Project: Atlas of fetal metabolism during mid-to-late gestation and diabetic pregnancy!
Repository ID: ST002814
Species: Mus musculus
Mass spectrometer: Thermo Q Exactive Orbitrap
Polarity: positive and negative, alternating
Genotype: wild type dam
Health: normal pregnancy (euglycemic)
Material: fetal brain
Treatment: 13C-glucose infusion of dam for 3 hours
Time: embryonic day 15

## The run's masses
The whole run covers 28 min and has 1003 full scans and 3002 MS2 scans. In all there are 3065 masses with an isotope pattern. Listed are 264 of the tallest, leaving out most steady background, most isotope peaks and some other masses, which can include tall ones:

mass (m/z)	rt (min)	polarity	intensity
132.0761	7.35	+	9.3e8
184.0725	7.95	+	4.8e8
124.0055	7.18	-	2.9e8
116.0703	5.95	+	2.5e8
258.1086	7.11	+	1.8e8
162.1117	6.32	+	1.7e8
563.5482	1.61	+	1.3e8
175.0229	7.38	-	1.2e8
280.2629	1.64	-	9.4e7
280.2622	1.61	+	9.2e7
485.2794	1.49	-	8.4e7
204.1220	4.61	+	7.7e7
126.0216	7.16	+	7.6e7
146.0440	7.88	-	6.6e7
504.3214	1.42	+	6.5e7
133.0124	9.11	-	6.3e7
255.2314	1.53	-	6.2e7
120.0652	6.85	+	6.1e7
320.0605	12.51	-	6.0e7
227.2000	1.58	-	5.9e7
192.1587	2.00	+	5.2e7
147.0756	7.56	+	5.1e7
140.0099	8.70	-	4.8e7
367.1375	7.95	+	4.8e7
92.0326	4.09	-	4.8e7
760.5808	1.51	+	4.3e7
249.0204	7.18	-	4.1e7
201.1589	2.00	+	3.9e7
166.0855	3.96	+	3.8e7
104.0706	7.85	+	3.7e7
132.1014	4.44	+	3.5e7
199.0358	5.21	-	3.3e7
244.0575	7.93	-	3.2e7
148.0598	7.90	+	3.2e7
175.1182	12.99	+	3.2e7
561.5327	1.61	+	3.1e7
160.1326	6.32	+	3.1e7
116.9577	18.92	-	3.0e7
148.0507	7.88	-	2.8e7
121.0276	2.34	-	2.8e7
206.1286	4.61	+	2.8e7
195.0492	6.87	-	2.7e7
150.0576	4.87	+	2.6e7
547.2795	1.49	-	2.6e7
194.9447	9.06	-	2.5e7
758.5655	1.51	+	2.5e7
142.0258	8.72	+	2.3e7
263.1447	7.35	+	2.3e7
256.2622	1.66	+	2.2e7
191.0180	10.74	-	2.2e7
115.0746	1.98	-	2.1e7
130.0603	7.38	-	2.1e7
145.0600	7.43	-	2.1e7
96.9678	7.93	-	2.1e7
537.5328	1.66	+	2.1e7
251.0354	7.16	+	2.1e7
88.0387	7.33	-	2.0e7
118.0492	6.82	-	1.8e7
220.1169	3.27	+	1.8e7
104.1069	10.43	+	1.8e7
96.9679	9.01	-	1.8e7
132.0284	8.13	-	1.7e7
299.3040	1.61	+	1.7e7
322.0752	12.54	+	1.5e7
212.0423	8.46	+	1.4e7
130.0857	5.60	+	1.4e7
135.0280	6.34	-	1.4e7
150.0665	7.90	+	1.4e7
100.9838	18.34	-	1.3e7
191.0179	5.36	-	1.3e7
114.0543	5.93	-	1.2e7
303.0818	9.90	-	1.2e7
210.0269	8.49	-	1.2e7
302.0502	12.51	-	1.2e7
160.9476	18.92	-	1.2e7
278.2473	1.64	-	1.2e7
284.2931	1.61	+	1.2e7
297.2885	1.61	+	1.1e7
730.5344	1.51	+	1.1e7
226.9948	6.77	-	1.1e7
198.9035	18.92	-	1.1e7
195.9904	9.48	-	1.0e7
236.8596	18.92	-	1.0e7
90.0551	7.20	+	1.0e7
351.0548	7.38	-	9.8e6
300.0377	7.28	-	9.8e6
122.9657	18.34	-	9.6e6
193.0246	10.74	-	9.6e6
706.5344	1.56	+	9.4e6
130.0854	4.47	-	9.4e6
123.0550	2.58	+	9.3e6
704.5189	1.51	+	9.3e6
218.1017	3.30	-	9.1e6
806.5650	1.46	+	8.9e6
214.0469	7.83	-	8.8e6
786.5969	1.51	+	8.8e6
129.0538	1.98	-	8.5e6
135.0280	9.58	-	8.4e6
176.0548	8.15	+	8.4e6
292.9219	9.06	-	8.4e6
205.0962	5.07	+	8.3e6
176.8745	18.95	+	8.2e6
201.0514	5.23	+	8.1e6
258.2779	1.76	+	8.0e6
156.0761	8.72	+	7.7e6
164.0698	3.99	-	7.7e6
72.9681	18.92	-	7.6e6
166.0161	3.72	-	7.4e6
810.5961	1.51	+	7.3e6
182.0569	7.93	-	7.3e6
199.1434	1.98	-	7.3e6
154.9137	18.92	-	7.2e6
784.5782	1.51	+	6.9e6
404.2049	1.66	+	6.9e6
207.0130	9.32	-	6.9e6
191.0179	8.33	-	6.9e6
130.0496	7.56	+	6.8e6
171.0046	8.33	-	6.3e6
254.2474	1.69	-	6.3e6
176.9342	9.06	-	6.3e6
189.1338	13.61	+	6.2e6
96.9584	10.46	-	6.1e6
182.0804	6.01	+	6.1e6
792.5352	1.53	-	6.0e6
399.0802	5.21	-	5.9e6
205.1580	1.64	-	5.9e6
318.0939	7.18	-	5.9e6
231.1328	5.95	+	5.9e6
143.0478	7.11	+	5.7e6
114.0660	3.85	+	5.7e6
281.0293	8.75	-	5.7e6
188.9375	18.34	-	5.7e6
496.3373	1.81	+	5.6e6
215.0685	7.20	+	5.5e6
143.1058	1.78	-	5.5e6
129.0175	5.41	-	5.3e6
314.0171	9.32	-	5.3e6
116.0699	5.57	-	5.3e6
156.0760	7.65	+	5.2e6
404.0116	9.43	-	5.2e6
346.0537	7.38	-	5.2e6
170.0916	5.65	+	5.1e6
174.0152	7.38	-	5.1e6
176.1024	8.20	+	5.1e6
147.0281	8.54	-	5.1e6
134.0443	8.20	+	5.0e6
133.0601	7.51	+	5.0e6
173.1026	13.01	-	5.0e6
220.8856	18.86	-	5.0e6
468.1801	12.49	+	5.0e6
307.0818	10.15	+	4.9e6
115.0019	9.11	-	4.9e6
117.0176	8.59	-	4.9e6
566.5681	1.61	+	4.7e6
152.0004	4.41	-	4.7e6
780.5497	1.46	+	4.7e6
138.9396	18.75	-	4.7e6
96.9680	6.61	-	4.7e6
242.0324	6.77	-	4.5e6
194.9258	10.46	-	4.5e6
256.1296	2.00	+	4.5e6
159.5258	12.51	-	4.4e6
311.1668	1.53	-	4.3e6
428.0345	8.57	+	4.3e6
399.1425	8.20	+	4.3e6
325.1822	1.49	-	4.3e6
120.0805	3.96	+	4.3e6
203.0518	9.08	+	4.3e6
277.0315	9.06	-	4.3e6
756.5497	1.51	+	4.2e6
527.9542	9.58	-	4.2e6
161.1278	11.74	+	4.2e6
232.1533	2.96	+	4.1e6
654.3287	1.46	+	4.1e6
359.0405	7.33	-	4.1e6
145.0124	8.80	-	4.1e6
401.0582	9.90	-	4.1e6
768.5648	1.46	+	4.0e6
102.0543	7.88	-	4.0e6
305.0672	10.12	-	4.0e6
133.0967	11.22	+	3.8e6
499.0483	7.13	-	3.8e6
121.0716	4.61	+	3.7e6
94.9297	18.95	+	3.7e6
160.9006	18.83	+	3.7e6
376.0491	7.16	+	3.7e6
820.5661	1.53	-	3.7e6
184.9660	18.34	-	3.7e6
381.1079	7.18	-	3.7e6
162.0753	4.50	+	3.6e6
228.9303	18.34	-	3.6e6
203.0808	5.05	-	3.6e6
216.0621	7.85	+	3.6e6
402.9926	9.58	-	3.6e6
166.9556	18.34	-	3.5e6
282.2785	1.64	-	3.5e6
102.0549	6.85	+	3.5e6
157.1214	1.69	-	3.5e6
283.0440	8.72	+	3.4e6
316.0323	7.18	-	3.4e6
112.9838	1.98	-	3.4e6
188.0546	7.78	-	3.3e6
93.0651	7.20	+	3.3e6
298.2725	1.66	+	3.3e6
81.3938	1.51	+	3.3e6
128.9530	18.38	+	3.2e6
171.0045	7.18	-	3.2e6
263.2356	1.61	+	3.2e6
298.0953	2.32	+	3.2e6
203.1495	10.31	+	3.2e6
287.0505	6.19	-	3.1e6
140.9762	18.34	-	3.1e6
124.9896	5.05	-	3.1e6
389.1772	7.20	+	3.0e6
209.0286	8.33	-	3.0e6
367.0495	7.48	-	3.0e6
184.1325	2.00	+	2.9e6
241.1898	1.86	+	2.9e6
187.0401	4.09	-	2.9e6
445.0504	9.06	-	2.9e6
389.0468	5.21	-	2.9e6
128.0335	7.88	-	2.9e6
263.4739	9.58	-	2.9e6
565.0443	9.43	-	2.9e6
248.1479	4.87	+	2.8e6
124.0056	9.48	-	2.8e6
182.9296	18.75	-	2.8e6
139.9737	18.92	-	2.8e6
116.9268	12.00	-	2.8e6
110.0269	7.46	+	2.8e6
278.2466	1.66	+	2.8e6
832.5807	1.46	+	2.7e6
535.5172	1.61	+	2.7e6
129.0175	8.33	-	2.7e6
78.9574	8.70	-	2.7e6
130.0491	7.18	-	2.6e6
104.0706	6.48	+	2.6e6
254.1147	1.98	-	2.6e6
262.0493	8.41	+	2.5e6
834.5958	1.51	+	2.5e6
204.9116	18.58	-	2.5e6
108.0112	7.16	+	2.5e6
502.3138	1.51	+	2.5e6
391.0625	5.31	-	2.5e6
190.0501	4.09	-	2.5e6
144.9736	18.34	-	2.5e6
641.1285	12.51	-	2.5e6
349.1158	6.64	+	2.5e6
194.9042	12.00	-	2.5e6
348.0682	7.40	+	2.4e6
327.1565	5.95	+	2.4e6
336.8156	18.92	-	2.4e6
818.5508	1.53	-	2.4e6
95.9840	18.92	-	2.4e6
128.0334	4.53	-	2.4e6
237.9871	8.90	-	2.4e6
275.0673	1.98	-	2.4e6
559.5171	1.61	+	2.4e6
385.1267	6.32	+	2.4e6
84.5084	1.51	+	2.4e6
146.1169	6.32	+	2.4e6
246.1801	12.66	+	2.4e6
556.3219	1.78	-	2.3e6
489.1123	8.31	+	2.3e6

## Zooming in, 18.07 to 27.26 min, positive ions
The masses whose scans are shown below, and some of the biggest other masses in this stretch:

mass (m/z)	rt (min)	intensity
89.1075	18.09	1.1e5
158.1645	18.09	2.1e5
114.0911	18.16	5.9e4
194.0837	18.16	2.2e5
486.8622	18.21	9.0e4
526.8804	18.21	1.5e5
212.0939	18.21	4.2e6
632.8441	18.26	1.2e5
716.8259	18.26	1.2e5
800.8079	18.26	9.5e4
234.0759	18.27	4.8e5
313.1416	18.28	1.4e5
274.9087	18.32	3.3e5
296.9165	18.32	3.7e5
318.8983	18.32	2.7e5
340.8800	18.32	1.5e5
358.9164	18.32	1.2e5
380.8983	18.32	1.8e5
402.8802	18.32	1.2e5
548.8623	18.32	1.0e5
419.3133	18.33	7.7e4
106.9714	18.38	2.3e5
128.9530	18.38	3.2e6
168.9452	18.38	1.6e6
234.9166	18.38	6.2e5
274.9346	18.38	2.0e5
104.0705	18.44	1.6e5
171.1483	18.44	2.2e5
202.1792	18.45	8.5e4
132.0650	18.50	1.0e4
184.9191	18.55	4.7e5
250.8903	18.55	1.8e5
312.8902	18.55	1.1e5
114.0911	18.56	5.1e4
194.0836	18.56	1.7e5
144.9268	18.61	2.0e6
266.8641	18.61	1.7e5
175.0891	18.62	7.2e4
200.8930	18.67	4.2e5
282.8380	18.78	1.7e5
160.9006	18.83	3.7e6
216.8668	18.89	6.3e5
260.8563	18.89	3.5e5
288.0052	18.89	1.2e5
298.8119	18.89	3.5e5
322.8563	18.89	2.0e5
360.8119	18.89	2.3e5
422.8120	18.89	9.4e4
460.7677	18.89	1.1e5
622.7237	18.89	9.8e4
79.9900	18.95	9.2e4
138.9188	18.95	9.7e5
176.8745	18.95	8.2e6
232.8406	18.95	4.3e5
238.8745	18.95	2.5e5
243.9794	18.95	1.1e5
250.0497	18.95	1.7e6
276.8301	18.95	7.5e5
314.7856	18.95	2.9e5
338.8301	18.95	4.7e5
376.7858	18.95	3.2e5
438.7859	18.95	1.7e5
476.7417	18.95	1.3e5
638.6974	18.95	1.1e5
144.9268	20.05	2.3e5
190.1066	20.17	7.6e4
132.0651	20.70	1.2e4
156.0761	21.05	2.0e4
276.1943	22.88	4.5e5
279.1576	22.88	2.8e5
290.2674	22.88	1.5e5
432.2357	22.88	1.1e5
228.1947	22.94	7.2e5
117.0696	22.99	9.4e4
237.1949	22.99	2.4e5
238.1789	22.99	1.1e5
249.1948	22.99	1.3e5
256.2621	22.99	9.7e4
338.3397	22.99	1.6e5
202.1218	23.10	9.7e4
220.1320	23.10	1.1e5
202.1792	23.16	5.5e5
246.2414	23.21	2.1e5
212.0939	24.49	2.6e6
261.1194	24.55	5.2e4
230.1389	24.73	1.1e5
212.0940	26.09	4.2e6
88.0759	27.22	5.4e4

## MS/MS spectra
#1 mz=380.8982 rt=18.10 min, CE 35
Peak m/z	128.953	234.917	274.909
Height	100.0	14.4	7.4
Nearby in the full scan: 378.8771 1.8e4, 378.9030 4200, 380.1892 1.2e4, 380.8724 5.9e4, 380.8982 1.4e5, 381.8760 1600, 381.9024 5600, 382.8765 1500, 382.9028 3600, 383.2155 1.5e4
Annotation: Likely inorganic or metal-containing ion. Estimated probability 0.80.

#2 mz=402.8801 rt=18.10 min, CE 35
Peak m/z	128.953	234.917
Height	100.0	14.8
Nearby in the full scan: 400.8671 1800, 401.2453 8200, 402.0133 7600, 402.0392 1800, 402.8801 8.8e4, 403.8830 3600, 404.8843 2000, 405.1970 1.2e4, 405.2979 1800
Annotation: Likely inorganic or metal-containing ion. Estimated probability 0.80.

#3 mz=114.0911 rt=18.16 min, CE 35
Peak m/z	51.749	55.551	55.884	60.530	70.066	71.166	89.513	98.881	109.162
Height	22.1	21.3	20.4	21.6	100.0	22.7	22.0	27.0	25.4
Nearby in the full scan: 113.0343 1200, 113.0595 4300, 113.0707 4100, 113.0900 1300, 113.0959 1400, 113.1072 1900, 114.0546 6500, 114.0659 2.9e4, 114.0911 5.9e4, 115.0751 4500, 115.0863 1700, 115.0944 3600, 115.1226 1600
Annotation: The ion is C6H12NO+. This scan alone may not settle the call. Some main peaks are unassigned, so the spectrum may be mixed.

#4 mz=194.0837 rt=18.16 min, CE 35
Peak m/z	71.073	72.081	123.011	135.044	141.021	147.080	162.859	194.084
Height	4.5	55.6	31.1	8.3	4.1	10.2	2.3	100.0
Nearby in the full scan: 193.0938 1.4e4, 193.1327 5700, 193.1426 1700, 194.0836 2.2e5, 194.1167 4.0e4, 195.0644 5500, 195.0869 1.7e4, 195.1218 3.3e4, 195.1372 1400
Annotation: Tentative composition C7H16NO3S+. Estimated probability 0.77.
Annotated peaks: 194.084: C7H16NO3S+ (precursor) | 123.011: C3H7O3S+ (C4H9N lost) | 72.081: C4H10N+ (C3H6O3S lost)

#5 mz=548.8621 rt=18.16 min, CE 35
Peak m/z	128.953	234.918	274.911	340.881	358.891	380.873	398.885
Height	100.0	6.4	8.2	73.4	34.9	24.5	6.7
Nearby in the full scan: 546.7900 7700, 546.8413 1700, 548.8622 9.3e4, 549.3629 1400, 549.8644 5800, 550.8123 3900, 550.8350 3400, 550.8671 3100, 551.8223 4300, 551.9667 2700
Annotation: Likely inorganic or metal-containing ion. Estimated probability 0.80.

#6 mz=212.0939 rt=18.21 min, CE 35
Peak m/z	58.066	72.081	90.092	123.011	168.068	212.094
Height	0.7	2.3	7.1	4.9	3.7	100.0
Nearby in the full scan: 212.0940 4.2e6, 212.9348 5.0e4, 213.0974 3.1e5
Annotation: The ion is C7H18NO4S+. Estimated probability 1.00. Class: Organic sulfonic acids and derivatives.
Annotated peaks: 212.094: C7H18NO4S+ (precursor) | 168.068: C5H14NO3S+ (C2H4O lost) | 123.011: C3H7O3S+ (C4H11NO lost) | 90.092: C4H12NO+ (C3H6O3S lost) | 72.081: C4H10N+ (C3H8O4S lost) | 58.066: C3H8N+ (C4H10O4S lost)

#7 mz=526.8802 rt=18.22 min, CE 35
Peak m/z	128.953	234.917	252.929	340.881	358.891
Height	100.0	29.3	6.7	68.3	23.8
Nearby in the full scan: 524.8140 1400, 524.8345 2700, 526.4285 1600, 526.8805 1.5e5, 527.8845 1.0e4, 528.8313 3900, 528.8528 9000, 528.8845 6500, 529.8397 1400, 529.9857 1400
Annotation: Likely inorganic or metal-containing ion. Estimated probability 0.80.

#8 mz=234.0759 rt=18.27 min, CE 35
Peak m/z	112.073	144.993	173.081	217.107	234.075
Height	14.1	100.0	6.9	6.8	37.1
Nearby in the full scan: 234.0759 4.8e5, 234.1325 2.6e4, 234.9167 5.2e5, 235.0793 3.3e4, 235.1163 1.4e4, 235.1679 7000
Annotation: [M+Na]+ of C7H17NO4S; best candidate, uncertain: C[N+](C)(CCO)CCCS(=O)(=O)[O-]. Estimated probability 0.59. Class: Organic sulfonic acids and derivatives.
Structure candidates for C7H17NO4S [M+Na]+, most likely first: C[N+](C)(CCO)CCCS(=O)(=O)[O-] 59% | not listed 41%
Annotated peaks: 234.075: C7H17NNaO4S+ (precursor) | 144.993: C3H6NaO3S+ (C4H11NO lost) | 112.073: C4H11NNaO+ (C3H6O3S lost)

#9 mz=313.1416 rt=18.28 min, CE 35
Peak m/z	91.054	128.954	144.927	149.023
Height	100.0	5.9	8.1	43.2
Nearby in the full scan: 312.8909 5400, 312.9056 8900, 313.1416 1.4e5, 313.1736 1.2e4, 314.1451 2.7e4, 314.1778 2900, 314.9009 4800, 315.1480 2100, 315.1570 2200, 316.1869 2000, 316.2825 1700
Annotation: Likely Benzyl butyl phthalate, CCCCOC(=O)c1ccccc1C(=O)OCc1ccccc1 or a close isomer (C19H20O4, [M+H]+). Estimated probability 0.85. Class: Benzene and substituted derivatives.
Annotated peaks: 149.023: C8H5O3+ (C11H16O lost) | 91.054: C7H7+

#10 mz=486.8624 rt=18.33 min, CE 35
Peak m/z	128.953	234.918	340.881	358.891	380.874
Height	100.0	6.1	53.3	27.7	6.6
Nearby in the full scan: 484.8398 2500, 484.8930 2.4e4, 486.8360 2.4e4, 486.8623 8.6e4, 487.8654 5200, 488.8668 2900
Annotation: Likely inorganic or metal-containing ion. Estimated probability 0.80.

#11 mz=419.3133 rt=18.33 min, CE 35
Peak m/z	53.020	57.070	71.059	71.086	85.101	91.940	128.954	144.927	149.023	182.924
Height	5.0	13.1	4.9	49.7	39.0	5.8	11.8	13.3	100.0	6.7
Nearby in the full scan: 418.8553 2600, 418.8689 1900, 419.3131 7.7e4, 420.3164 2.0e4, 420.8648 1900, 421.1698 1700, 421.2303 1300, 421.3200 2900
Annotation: C26H43O4+; most likely C26H42O4 as [M+H]+. No structure assigned. Estimated probability 0.96. Class: Benzene and substituted derivatives.
Annotated peaks: 149.023: C8H5O3+ | 85.101: C6H13+ | 71.086: C5H11+ | 57.070: C4H9+

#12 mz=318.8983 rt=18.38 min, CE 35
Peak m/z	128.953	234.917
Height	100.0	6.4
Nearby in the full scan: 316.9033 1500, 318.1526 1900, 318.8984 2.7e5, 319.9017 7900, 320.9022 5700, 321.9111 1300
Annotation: Likely inorganic or metal-containing ion. Estimated probability 0.80.

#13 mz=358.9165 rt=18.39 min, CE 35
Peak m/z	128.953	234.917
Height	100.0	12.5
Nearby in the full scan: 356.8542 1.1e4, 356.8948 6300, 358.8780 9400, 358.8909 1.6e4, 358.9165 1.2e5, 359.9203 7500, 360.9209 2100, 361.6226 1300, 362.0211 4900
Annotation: Likely inorganic or metal-containing ion. Estimated probability 0.80.

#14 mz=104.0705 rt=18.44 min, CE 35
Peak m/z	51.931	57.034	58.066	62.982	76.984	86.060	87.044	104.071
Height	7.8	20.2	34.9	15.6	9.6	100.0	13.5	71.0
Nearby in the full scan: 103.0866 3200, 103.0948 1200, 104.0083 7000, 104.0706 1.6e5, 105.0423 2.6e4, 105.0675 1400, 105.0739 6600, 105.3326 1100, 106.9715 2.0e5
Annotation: [M+H]+ of C4H9NO2; best candidate, uncertain: 3-aminoisobutanoic acid, CC(CN)C(=O)O. Estimated probability 0.61.
Structure candidates for C4H9NO2 [M+H]+, most likely first: 3-aminoisobutanoic acid, CC(CN)C(=O)O 61% | not listed 39%
Annotated peaks: 104.071: C4H10NO2+ (precursor) | 87.044: C4H7O2+ (NH3 lost) | 86.060: C4H8NO+ (H2O lost) | 58.066: C3H8N+ (CH2O2 lost) | 57.034: C3H5O+ (CH5NO lost)

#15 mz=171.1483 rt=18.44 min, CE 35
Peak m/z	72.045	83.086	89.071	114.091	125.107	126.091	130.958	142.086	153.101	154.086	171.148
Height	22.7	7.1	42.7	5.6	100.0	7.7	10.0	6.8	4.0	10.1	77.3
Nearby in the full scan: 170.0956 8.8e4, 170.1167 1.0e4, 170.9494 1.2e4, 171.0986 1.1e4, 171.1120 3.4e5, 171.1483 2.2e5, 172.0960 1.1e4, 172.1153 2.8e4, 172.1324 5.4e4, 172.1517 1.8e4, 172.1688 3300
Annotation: C9H19N2O+; most likely C9H18N2O as [M+H]+. No structure assigned. Estimated probability 0.79. The spectrum may be mixed.
Annotated peaks: 171.148: C9H19N2O+ (precursor) | 126.091: C7H12NO+ (C2H7N lost) | 125.107: C7H13N2+ (C2H6O lost) | 114.091: C6H12NO+ (C3H7N lost) | 89.071: C3H9N2O+ (C6H10 lost) | 83.086: C6H11+ (C3H8N2O lost) | 72.045: C3H6NO+ (C6H13N lost)

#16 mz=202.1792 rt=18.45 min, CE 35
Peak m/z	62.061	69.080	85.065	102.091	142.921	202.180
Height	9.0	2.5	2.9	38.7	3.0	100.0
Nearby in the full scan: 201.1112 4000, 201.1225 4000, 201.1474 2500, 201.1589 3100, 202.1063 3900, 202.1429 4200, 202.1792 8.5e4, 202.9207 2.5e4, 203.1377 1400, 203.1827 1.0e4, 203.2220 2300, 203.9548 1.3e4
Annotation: Likely 4-Hydroxy-1-(2-hydroxyethyl)-2,2,6,6-tetramethylpiperidine, CC1(C)CC(O)CC(C)(C)N1CCO (C11H23NO2, [M+H]+). Estimated probability 0.78. Class: Piperidines.
Structure candidates for C11H23NO2 [M+H]+, most likely first: 4-Hydroxy-1-(2-hydroxyethyl)-2,2,6,6-tetramethylpiperidine, CC1(C)CC(O)CC(C)(C)N1CCO 78% | 1-(2-hydroxyethyl)-2,2,5,6-tetramethylpiperidin-4-ol, CC1C(O)CC(C)(C)N(CCO)C1C 4% | 1-(2-hydroxyethyl)-2,2,5,5-tetramethylpiperidin-4-ol, CC1(C)CN(CCO)C(C)(C)CC1O 4% | not listed 14%
Annotated peaks: 202.180: C11H24NO2+ (precursor) | 102.091: C5H12NO+ (C6H12O lost) | 85.065: C5H9O+ (C6H15NO lost) | 62.061: C2H8NO+ (C9H16O lost)

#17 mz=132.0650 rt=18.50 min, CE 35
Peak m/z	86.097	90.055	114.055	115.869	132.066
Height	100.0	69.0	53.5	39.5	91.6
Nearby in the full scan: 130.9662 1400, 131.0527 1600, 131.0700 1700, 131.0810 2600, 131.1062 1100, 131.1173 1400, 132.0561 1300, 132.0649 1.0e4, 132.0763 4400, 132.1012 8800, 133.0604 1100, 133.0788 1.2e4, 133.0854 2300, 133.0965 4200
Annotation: [M+H]+ of C5H9NO3; best candidate, uncertain: N-acetylalanine, CC(=O)NC(C)C(=O)O. The spectrum may be mixed.

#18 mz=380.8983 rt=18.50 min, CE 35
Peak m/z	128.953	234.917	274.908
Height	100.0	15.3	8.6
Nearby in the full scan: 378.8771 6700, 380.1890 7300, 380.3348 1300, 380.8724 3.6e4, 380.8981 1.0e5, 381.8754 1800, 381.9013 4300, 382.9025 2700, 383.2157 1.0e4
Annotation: Likely inorganic or metal-containing ion. Estimated probability 0.80.

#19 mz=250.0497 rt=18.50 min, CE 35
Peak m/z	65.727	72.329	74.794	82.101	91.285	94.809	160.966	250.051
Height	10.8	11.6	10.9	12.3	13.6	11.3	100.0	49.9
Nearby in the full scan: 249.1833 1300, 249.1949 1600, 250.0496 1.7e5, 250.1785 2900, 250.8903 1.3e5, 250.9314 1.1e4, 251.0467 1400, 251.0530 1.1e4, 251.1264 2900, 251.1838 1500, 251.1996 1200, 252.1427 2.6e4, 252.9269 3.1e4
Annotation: The ion is C7H17KNO4S+. This ion alone may not settle the call. Estimated probability 0.96.
Annotated peaks: 250.051: C7H17KNO4S+ (precursor) | 160.966: C3H6KO3S+ (C4H11NO lost)

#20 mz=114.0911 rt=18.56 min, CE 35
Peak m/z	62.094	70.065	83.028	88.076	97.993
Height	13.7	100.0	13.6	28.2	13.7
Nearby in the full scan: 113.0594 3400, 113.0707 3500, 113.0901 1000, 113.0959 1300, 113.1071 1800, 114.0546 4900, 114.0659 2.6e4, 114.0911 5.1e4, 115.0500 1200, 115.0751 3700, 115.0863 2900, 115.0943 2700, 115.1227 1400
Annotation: C6H12NO+; most likely C6H11NO as [M+H]+. No structure assigned. Estimated probability 0.75.
Structure candidates for C6H11NO [M+H]+, most likely first: 2,4,5-trimethyl-2,5-dihydro-1,3-oxazole, CC1=NC(C)OC1C 26% | not listed 74%
Annotated peaks: 88.076: C4H10NO+ (C2H2 lost) | 70.065: C4H8N+ (C2H4O lost)

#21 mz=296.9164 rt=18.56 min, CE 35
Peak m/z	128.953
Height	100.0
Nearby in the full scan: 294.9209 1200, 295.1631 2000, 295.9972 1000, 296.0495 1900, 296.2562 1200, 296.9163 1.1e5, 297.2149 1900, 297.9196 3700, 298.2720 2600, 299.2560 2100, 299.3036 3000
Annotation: Likely inorganic or metal-containing ion. Estimated probability 0.80.

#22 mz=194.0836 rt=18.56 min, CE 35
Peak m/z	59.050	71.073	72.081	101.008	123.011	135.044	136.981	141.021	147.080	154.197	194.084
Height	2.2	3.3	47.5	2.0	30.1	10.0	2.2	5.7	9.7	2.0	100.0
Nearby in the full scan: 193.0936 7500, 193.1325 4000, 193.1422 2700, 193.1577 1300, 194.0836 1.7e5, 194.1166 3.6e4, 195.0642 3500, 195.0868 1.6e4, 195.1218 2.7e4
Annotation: Tentative composition C7H16NO3S+. Estimated probability 0.77.
Annotated peaks: 194.084: C7H16NO3S+ (precursor) | 123.011: C3H7O3S+ (C4H9N lost) | 72.081: C4H10N+ (C3H6O3S lost) | 59.050: C3H7O+ (C4H9NO2S lost)

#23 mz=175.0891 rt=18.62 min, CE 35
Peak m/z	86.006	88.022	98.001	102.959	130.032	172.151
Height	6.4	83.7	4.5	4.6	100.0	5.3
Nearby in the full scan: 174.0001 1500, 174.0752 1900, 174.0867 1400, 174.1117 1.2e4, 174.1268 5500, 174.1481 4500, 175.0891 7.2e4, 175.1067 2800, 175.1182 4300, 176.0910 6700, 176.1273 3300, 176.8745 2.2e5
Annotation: [M+H]+ of C7H14N2OS; best candidate, uncertain: N,N-dimethylmorpholine-4-carbothioamide, CN(C)C(=S)N1CCOCC1. Estimated probability 0.59.
Structure candidates for C7H14N2OS [M+H]+, most likely first: N,N-dimethylmorpholine-4-carbothioamide, CN(C)C(=S)N1CCOCC1 59% | not listed 41%
Annotated peaks: 130.032: C5H8NOS+ (C2H7N lost) | 88.022: C3H6NS+ (C4H9NO lost) | 86.006: C3H4NS+ (C4H11NO lost)

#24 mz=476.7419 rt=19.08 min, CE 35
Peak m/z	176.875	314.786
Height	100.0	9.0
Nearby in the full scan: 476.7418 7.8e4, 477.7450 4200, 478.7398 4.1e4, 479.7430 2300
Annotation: Likely inorganic or metal-containing ion. Estimated probability 0.65.

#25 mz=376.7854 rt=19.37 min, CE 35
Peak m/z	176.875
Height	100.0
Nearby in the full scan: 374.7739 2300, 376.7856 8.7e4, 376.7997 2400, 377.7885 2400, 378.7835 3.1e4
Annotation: Likely inorganic or metal-containing ion. Estimated probability 0.65.

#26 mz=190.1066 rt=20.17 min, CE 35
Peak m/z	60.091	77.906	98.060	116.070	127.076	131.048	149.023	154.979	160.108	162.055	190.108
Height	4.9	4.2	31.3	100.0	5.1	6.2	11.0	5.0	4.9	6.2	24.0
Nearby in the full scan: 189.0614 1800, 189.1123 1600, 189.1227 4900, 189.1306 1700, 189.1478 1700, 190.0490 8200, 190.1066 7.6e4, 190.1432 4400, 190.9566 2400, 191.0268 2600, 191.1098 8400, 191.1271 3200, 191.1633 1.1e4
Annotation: The ion is C8H16NO4+. Estimated probability 0.98. Class: Carboxylic acids and derivatives. This scan alone may not settle the call.
Annotated peaks: 190.108: C8H16NO4+ (precursor) | 127.076: C7H11O2+ (CH5NO2 lost) | 116.070: C5H10NO2+ (C3H6O2 lost) | 98.060: C5H8NO+ (C3H8O3 lost)

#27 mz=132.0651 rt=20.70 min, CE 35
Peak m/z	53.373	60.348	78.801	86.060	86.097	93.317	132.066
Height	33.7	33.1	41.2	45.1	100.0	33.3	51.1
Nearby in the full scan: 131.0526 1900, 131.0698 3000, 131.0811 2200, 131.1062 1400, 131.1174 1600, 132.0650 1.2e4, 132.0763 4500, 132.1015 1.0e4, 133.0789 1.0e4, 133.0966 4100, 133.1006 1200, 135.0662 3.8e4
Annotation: C5H10NO3+; most likely C5H9NO3 as [M+H]+. No structure assigned. Some main peaks are unassigned, so the spectrum may be mixed. The spectrum may be mixed.

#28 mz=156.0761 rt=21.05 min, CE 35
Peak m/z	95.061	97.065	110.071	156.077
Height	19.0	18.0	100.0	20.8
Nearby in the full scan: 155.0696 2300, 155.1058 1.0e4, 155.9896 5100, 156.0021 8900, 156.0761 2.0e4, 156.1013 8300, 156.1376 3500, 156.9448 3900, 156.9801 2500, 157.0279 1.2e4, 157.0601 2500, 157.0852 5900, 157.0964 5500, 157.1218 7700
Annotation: C6H10N3O2+; most likely C6H9N3O2 as [M+H]+. No structure assigned. Estimated probability 0.84. Class: Carboxylic acids and derivatives. The spectrum may be mixed.
Structure candidates for C6H9N3O2 [M+H]+, most likely first: histidine, NC(Cc1c[nH]cn1)C(=O)O 32% | 3-Imidazolyl-alanine, NC(Cc1ncc[nH]1)C(=O)O 6% | Cc1ncc(N)n1CC(=O)O (in silico) 3% | not listed 59%
Annotated peaks: 156.077: C6H10N3O2+ (precursor) | 110.071: C5H8N3+ (CH2O2 lost) | 95.061: C5H7N2+ (CH3NO2 lost)

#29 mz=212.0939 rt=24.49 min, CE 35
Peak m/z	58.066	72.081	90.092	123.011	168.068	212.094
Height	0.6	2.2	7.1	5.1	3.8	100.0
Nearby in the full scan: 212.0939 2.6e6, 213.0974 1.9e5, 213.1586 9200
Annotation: The ion is C7H18NO4S+. Estimated probability 1.00. Class: Organic sulfonic acids and derivatives.
Annotated peaks: 212.094: C7H18NO4S+ (precursor) | 168.068: C5H14NO3S+ (C2H4O lost) | 123.011: C3H7O3S+ (C4H11NO lost) | 90.092: C4H12NO+ (C3H6O3S lost) | 72.081: C4H10N+ (C3H8O4S lost) | 58.066: C3H8N+ (C4H10O4S lost)

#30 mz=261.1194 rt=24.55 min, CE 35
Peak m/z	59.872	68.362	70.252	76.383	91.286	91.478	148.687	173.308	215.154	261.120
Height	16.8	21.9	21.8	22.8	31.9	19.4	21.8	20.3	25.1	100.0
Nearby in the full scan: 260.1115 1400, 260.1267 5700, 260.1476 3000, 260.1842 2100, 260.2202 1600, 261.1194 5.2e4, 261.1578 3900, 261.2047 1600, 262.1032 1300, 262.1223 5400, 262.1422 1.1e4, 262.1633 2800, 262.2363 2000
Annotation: The ion is C12H18N2NaO3+. This ion alone may not settle the call. Some main peaks are unassigned, so the spectrum may be mixed.

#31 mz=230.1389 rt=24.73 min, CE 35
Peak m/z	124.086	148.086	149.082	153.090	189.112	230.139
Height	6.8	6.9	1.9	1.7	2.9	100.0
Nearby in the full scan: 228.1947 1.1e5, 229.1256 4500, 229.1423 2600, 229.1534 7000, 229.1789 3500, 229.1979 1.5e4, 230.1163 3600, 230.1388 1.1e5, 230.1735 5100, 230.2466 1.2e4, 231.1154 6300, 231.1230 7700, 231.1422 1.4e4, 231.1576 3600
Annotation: The ion is C12H16N5+. Estimated probability 0.97. Class: Diazines. This scan alone may not settle the call.
Annotated peaks: 230.139: C12H16N5+ (precursor) | 189.112: C10H13N4+ (C2H3N lost) | 149.082: C7H9N4+ (C5H7N lost) | 148.086: C8H10N3+ (C4H6N2 lost) | 124.086: C6H10N3+ (C6H6N2 lost)

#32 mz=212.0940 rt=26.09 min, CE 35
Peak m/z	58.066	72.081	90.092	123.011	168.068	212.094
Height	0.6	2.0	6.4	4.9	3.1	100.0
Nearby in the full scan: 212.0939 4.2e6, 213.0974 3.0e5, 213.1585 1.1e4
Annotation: The ion is C7H18NO4S+. Estimated probability 1.00. Class: Organic sulfonic acids and derivatives.
Annotated peaks: 212.094: C7H18NO4S+ (precursor) | 168.068: C5H14NO3S+ (C2H4O lost) | 123.011: C3H7O3S+ (C4H11NO lost) | 90.092: C4H12NO+ (C3H6O3S lost) | 72.081: C4H10N+ (C3H8O4S lost) | 58.066: C3H8N+ (C4H10O4S lost)

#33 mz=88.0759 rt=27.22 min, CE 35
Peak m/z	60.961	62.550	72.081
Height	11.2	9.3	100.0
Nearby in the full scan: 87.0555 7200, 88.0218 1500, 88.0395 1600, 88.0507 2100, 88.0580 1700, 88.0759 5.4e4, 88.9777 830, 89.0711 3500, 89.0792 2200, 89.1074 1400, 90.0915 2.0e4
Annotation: The ion is C4H10NO+. This scan alone may not settle the call.

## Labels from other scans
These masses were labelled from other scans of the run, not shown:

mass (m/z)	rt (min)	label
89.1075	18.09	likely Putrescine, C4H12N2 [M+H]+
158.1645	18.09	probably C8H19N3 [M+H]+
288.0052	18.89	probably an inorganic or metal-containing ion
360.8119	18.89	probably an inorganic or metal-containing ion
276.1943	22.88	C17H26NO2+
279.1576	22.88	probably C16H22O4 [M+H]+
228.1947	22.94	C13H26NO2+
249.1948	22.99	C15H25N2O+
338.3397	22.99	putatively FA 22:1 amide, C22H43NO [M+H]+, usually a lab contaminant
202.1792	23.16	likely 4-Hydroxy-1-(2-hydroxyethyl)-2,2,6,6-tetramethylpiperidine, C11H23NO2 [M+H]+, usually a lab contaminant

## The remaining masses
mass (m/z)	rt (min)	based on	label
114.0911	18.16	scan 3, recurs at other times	probably C6H12NO+ (the spectrum may be mixed) (perhaps background, or a peak's tail)
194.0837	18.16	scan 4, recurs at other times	tentatively C7H16NO3S+ (perhaps background, or a peak's tail)
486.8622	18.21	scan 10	probably an inorganic or metal-containing ion
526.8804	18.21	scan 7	probably an inorganic or metal-containing ion
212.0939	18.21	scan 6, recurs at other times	C7H18NO4S+ (perhaps background, or a peak's tail)
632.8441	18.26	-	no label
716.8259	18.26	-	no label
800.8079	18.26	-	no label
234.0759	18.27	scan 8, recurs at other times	tentatively C[N+](C)(CCO)CCCS(=O)(=O)[O-], C7H17NO4S [M+Na]+, usually a lab contaminant (perhaps background, or a peak's tail)
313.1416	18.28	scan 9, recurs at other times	likely Benzyl butyl phthalate or an isomer, C19H20O4 [M+H]+, usually a lab contaminant (perhaps background, or a peak's tail)
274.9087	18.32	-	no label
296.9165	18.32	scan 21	probably an inorganic or metal-containing ion
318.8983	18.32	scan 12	probably an inorganic or metal-containing ion
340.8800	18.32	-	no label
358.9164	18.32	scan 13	probably an inorganic or metal-containing ion
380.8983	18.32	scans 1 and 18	probably an inorganic or metal-containing ion
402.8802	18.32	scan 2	probably an inorganic or metal-containing ion
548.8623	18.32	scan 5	probably an inorganic or metal-containing ion
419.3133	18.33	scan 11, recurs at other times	probably C26H42O4 [M+H]+ (perhaps background, or a peak's tail)
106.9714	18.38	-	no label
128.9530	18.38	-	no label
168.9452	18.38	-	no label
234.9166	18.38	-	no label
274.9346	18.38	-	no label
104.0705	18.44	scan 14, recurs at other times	tentatively 3-aminoisobutanoic acid, C4H9NO2 [M+H]+ (perhaps background, or a peak's tail)
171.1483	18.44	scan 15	probably C9H18N2O [M+H]+ (the spectrum may be mixed)
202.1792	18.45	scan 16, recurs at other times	likely 4-Hydroxy-1-(2-hydroxyethyl)-2,2,6,6-tetramethylpiperidine, C11H23NO2 [M+H]+, usually a lab contaminant (perhaps background, or a peak's tail)
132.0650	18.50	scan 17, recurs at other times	tentatively N-acetylalanine, C5H9NO3 [M+H]+ (the spectrum may be mixed) (perhaps background, or a peak's tail)
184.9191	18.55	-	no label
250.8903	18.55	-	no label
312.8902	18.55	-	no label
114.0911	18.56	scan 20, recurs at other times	probably C6H11NO [M+H]+ (perhaps background, or a peak's tail)
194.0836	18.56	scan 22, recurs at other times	tentatively C7H16NO3S+ (perhaps background, or a peak's tail)
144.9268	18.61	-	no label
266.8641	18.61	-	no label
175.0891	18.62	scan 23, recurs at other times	tentatively N,N-dimethylmorpholine-4-carbothioamide, C7H14N2OS [M+H]+ (perhaps background, or a peak's tail)
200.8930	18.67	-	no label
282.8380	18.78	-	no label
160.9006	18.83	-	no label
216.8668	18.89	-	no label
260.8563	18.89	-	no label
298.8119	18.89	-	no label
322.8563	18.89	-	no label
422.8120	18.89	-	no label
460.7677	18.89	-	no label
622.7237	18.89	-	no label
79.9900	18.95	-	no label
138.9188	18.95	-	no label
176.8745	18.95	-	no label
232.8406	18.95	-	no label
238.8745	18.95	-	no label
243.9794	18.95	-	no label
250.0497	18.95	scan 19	probably C7H17KNO4S+
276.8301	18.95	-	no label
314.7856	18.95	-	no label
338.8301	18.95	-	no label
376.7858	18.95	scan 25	probably an inorganic or metal-containing ion
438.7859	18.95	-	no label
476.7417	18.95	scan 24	probably an inorganic or metal-containing ion
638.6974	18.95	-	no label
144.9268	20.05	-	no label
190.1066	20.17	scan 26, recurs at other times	probably C8H16NO4+ (perhaps background, or a peak's tail)
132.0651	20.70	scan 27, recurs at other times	probably C5H9NO3 [M+H]+ (the spectrum may be mixed) (perhaps background, or a peak's tail)
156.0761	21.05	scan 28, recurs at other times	probably C6H9N3O2 [M+H]+ (the spectrum may be mixed) (perhaps background, or a peak's tail)
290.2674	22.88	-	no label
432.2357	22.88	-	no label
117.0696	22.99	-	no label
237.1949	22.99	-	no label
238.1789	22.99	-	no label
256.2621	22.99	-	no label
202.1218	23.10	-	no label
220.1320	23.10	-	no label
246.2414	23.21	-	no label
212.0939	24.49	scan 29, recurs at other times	C7H18NO4S+ (perhaps background, or a peak's tail)
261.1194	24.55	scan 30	probably C12H18N2NaO3+ (the spectrum may be mixed)
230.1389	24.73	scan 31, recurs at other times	probably C12H16N5+ (perhaps background, or a peak's tail)
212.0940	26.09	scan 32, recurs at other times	C7H18NO4S+ (perhaps background, or a peak's tail)
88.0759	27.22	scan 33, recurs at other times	probably C4H10NO+ (perhaps background, or a peak's tail)